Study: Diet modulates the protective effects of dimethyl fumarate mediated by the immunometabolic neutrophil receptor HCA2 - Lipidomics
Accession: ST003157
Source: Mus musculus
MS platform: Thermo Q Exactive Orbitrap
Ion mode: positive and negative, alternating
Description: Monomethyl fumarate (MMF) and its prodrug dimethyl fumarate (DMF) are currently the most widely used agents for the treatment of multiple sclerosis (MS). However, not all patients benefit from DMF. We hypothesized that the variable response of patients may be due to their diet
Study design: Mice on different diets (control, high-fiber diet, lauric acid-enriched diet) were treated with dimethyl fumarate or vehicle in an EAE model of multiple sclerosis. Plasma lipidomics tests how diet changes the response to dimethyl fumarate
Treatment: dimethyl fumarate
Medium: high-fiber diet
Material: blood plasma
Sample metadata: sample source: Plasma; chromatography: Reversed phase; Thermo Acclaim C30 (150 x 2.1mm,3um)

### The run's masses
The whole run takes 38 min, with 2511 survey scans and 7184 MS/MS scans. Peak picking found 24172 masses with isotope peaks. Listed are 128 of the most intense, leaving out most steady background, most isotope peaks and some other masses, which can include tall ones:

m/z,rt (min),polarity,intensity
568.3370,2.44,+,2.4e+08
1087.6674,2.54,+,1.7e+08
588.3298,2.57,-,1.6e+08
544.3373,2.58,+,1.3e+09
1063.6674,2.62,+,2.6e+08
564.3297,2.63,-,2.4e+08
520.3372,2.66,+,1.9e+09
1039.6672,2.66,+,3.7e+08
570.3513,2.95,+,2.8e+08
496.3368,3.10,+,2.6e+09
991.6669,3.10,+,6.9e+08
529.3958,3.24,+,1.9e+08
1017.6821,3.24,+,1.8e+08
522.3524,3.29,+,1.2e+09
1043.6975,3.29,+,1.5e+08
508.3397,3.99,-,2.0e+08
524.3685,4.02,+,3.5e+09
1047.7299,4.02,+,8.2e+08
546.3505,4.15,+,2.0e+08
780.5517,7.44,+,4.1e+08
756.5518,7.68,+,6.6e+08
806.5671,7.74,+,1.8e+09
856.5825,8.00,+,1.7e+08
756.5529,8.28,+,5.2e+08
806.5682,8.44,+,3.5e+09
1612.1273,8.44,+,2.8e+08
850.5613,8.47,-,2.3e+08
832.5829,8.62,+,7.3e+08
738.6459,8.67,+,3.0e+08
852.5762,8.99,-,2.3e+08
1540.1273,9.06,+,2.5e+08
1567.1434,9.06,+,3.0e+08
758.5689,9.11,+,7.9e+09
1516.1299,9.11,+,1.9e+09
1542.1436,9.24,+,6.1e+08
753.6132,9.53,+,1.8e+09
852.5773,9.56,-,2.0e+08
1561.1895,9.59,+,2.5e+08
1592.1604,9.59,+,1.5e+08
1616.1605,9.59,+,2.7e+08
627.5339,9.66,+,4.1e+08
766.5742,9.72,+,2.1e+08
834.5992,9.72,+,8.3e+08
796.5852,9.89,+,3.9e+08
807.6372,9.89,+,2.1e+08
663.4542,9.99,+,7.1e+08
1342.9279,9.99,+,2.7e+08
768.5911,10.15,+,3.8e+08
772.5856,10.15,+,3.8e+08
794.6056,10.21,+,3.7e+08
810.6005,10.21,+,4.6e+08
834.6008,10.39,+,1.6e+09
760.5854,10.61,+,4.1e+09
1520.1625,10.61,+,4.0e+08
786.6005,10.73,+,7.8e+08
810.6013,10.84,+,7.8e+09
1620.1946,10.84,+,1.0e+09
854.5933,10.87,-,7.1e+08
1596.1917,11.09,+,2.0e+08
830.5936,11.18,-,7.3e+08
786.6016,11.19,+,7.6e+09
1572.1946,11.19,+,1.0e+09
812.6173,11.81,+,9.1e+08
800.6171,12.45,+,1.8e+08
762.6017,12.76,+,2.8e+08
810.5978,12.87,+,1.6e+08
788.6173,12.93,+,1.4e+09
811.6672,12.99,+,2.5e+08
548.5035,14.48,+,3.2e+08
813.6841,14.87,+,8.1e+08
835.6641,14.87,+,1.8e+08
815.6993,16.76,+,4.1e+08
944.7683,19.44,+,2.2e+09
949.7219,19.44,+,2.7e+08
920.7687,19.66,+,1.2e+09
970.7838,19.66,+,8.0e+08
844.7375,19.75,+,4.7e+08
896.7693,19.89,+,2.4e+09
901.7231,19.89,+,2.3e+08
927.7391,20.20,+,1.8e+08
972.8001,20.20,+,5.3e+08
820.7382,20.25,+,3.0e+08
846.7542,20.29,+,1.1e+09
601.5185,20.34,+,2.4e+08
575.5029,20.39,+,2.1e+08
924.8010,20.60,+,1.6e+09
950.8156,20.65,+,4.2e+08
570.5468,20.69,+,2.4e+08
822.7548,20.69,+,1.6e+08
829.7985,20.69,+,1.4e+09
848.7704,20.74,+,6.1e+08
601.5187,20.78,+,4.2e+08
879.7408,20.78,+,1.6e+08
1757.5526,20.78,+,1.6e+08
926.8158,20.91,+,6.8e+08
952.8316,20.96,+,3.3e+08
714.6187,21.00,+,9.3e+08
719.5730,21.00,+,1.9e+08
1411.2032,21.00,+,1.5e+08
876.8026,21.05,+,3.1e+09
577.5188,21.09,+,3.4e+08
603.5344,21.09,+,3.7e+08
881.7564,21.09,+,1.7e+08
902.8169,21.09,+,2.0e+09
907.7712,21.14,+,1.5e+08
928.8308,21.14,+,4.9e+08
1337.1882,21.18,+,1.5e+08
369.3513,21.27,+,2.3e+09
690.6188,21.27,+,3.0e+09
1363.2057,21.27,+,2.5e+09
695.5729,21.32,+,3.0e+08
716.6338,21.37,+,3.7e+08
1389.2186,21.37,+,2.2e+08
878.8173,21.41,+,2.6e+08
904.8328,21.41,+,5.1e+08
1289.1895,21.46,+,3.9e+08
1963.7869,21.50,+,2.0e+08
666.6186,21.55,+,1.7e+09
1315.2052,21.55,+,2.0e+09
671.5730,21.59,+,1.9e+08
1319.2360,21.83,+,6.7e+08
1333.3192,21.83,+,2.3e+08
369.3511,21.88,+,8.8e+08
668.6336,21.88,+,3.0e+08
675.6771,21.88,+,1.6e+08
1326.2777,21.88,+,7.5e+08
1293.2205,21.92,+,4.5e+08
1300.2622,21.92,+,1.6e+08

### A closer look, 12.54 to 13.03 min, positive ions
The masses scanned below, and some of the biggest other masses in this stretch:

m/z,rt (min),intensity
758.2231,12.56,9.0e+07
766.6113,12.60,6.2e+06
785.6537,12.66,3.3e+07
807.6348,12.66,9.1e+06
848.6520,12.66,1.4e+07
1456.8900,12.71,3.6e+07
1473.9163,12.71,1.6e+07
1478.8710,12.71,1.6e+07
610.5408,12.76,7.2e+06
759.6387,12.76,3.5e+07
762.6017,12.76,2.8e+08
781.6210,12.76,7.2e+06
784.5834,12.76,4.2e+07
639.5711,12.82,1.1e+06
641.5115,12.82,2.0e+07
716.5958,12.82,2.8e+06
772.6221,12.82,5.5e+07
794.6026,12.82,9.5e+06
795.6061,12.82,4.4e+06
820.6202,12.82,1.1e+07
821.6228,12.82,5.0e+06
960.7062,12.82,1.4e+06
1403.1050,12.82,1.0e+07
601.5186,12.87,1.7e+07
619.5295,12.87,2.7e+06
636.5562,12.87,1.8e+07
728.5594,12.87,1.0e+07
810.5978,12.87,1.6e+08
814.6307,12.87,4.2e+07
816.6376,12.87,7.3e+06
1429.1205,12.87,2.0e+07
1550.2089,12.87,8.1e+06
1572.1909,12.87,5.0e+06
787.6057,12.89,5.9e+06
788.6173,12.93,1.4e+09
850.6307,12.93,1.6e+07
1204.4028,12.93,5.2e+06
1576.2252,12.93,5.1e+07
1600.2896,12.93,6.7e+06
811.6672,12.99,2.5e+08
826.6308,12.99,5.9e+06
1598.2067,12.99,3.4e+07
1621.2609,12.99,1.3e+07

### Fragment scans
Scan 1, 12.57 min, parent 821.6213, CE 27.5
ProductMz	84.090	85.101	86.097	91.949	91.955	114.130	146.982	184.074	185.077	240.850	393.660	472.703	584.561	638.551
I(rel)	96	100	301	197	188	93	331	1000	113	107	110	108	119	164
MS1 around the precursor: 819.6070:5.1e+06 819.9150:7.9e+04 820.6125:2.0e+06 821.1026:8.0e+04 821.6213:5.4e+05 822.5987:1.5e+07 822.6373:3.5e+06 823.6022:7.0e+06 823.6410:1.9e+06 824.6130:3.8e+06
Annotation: Probably PC O-40:6, C48H86NO7P, as [M+H]+. What was isolated is the M+1 isotope of that ion.

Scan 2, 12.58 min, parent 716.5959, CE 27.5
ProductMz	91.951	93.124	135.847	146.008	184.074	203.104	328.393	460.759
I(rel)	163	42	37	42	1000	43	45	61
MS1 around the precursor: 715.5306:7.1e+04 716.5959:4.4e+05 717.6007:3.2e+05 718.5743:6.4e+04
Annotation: Tentative composition C41H83NO6P+.
Fragment ions: 184.074 C5H15NO4P+

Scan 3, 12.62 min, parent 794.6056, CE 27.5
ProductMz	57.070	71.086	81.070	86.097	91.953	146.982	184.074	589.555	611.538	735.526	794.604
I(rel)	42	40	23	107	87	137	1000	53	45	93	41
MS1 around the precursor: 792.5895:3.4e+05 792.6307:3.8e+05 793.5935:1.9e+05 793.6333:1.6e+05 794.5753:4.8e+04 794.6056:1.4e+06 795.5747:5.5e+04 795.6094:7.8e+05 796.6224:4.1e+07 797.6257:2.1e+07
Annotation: C46H85NO7P+; most likely C46H84NO7P as [M+H]+. No structure assigned. Class: Glycerophospholipids. A better scan would help confirm this.
Fragment ions: 57.070 C4H9+ | 71.086 C5H11+ | 86.097 C5H12N+ | 184.074 C5H15NO4P+ | 589.555 C39H73O3+ | 794.604 C46H85NO7P+ (precursor)

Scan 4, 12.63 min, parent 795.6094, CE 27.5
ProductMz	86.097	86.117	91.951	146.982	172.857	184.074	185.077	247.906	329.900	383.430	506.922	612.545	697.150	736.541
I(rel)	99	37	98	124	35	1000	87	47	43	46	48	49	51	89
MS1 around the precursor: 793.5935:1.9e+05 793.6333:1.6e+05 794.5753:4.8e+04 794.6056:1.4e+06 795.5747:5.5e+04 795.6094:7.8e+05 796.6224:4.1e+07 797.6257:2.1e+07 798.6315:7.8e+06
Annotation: Probably PC O-38:5, C46H84NO7P, as [M+H]+. What was isolated is the M+1 isotope of that ion.

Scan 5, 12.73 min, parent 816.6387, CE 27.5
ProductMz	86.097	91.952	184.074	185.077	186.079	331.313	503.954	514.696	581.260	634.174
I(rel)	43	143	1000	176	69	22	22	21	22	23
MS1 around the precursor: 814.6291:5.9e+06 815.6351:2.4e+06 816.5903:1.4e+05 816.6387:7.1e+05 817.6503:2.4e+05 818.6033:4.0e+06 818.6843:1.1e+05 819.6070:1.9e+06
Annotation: Probably PC 38:2, C46H88NO8P, as [M+H]+. What was isolated is the M+2 isotope of that ion.

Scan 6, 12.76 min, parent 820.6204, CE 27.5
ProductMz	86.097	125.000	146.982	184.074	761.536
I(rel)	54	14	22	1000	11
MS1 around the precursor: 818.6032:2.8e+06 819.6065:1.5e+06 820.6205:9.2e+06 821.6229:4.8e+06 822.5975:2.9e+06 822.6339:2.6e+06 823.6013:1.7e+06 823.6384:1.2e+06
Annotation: C48H87NO7P+; most likely C48H86NO7P as [M+H]+. No structure assigned. Class: Glycerophospholipids.
Fragment ions: 86.097 C5H12N+ | 184.074 C5H15NO4P+

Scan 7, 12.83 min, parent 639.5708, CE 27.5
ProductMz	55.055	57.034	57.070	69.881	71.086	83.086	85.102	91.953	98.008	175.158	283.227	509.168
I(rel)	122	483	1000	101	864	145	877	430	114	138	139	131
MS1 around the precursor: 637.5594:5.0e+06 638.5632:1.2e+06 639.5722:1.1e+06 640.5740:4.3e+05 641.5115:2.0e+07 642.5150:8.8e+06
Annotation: Tentative formulas, best first: C43H75O3+ 0.77. If right, neutral C43H74O3, [M+H]+. If C43H75O3+: assigned product ions: 283.227 C17H31O3+, 85.102 C6H13+, 83.086 C6H11+, 71.086 C5H11+, 57.070 C4H9+, 57.034 C3H5O+, 55.055 C4H7+. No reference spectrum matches.

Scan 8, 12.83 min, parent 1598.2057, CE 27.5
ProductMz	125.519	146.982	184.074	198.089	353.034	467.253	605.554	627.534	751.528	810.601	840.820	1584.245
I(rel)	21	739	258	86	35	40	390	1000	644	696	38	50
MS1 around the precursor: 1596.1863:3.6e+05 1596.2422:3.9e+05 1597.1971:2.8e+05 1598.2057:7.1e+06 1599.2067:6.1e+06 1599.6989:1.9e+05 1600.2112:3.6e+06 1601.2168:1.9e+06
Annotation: Composition C88H172N2NaO16P2+; not identified further. Another ion of the same compound would help confirm this. Much of the strong signal is not assigned to this ion.

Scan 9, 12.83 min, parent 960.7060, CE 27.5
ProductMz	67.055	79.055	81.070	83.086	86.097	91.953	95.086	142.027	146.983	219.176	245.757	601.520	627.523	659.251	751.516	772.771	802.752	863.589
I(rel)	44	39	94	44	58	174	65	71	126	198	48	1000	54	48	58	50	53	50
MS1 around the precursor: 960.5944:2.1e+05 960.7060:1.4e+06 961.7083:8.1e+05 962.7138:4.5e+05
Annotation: Fragments with one fitting formula: 95.086 C7H11+, 86.097 C5H12N+, 81.070 C6H9+. No formula scored well. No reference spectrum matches.

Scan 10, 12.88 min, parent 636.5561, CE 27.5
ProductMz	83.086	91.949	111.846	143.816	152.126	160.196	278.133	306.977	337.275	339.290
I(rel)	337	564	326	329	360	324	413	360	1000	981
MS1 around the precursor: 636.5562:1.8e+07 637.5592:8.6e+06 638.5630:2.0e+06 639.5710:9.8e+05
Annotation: C39H74NO5+; most likely C39H70O5 as [M+NH4]+. No structure assigned. Much of the strong signal is not assigned to this ion.

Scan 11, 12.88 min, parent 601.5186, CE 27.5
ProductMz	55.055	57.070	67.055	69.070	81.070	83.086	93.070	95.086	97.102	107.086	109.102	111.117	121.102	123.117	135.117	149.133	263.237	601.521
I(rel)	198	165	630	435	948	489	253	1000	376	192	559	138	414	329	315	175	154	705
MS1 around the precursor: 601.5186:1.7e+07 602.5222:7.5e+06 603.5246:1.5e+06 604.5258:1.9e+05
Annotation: C39H69O4+; most likely C39H70O5 as [M+H-H2O]+. No structure assigned. Class: Glycerolipids.
Fragment ions: 55.055 C4H7+ | 57.070 C4H9+ | 67.055 C5H7+ | 69.070 C5H9+ | 81.070 C6H9+ | 83.086 C6H11+ | 93.070 C7H9+ | 95.086 C7H11+ | 97.102 C7H13+ | 107.086 C8H11+ | 109.102 C8H13+ | 111.117 C8H15+ | 121.102 C9H13+ | 123.117 C9H15+ | 135.117 C10H15+ | 149.133 C11H17+ | 263.237 C18H31O+ | 601.521 C39H69O4+ (precursor)

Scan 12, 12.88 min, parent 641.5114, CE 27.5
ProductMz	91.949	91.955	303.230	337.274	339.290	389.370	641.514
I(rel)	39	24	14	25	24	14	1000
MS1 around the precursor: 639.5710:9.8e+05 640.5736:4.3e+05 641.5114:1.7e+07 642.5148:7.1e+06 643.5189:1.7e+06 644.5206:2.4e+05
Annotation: Appears at about the same time as scan 10, and the two masses fit one molecule, C39H70O5, as [M+NH4]+ there and [M+Na]+ here. The ion is then C39H70NaO5+.

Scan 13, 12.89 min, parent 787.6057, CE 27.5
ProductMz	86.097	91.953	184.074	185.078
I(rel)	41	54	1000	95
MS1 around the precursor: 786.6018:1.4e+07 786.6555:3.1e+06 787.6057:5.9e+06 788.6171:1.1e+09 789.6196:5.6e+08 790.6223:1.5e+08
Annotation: Composition C44H85NO8P+; not identified further. Class: Glycerophospholipids. What was isolated is the M+1 isotope of that ion.

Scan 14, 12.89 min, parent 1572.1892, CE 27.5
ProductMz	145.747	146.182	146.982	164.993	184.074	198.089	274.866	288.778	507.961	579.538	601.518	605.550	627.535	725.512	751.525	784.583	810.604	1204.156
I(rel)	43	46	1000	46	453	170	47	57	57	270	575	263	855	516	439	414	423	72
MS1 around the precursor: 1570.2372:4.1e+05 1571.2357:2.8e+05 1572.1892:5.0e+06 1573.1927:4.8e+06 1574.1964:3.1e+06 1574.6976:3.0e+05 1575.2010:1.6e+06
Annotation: Tentative composition C88H169N2O16P2+. Another ion of the same compound would help confirm this. Much of the strong signal is not assigned to this ion.

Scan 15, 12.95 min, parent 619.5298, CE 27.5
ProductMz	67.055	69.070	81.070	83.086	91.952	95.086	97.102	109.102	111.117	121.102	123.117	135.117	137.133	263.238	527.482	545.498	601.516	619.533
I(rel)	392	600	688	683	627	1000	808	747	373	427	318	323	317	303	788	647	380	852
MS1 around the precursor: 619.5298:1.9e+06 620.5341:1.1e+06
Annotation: Tentative composition C39H71O5+.
Fragment ions: 67.055 C5H7+ | 69.070 C5H9+ | 81.070 C6H9+ | 83.086 C6H11+ | 95.086 C7H11+ | 97.102 C7H13+ | 109.102 C8H13+ | 111.117 C8H15+ | 121.102 C9H13+ | 123.117 C9H15+ | 135.117 C10H15+ | 137.133 C10H17+ | 263.238 C18H31O+ | 527.482 C36H63O2+ | 545.498 C36H65O3+ | 619.533 C39H71O5+ (precursor)

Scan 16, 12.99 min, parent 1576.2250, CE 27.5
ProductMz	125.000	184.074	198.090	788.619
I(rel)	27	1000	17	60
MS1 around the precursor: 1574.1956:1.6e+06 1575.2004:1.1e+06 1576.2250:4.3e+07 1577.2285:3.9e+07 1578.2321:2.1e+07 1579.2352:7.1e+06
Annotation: Probably PC 36:1, C44H86NO8P, as [2M+H]+. Another ion of the same compound would help confirm this.
Fragment ions: 184.074 C5H15NO4P+

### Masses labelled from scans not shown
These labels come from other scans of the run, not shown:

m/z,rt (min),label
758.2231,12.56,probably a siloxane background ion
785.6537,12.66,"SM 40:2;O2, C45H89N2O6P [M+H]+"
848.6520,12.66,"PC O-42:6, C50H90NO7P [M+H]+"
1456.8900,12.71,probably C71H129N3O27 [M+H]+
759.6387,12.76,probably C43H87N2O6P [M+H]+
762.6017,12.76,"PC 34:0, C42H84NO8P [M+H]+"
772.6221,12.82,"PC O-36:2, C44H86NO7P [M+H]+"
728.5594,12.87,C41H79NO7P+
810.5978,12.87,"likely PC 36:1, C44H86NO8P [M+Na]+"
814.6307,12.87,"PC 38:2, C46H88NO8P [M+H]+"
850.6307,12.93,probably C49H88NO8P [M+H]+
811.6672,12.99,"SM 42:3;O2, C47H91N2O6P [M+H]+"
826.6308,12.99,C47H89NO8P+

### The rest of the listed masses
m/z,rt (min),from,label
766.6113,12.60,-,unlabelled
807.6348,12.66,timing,probably [M+Na]+ of the molecule that gives 785.6537 (SM 40:2;O2)
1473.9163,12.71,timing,probably [M+NH4]+ of the molecule that gives 1456.8900 (C71H129N3O27)
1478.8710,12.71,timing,probably [M+Na]+ of the molecule that gives 1456.8900 (C71H129N3O27)
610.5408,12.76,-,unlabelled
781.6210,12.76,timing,probably [M+Na]+ of the molecule that gives 759.6387 (C43H87N2O6P)
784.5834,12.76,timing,probably [M+Na]+ of the molecule that gives 762.6017 (PC 34:0)
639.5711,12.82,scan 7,unlabelled
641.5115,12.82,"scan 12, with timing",probably [M+Na]+ of the molecule that gives 636.5562 (C39H70O5)
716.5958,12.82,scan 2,tentatively C41H83NO6P+
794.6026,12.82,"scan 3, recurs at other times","probably C46H84NO7P [M+H]+ (perhaps background, or a peak's tail)"
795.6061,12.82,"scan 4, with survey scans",probably an isotope peak of 794.6026
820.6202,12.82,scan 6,probably C48H86NO7P [M+H]+
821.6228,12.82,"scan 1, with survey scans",probably an isotope peak of 820.6202
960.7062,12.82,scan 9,unlabelled
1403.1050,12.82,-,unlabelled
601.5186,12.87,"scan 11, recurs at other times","probably C39H70O5 [M+H-H2O]+ (perhaps background, or a peak's tail)"
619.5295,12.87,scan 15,tentatively C39H71O5+
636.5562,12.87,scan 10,probably C39H70O5 [M+NH4]+ (the spectrum may be mixed)
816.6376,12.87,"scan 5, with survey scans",probably an isotope peak of 814.6307
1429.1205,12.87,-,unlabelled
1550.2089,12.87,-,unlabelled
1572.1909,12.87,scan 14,tentatively C88H169N2O16P2+ (the spectrum may be mixed)
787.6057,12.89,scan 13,perhaps an isotope peak of C44H85NO8P+
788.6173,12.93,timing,probably [M+H]+ of the molecule that gives 810.5978 (likely PC 36:1)
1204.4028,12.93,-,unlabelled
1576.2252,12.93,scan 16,"likely PC 36:1, C44H86NO8P [2M+H]+"
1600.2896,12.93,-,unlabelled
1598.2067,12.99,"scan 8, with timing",probably [2M+Na]+ of the molecule that gives 1576.2252 (likely PC 36:1)
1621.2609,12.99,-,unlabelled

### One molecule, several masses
- At 12.66 min, 2 masses probably come from one molecule, SM 40:2;O2 (C45H89N2O6P): 785.6537 [M+H]+ and 807.6348 [M+Na]+.
- At 12.71 min, 3 masses probably come from one molecule, C71H129N3O27: 1456.8900 [M+H]+, 1478.8710 [M+Na]+ and 1473.9163 [M+NH4]+.
- At 12.76 min, 2 masses probably come from one molecule, PC 34:0 (C42H84NO8P): 762.6017 [M+H]+ and 784.5834 [M+Na]+.
- At 12.76 min, 2 masses probably come from one molecule, C43H87N2O6P: 759.6387 [M+H]+ and 781.6210 [M+Na]+.
- At 12.87 min, 2 masses probably come from one molecule, likely PC 36:1 (C44H86NO8P): 810.5978 [M+Na]+ and 788.6173 [M+H]+.
- At 12.87 min, 2 masses probably come from one molecule, C39H70O5: 636.5562 [M+NH4]+ and 641.5115 [M+Na]+.
- At 12.93 min, 2 masses probably come from one molecule, likely PC 36:1 (C44H86NO8P): 1576.2252 [2M+H]+ and 1598.2067 [2M+Na]+.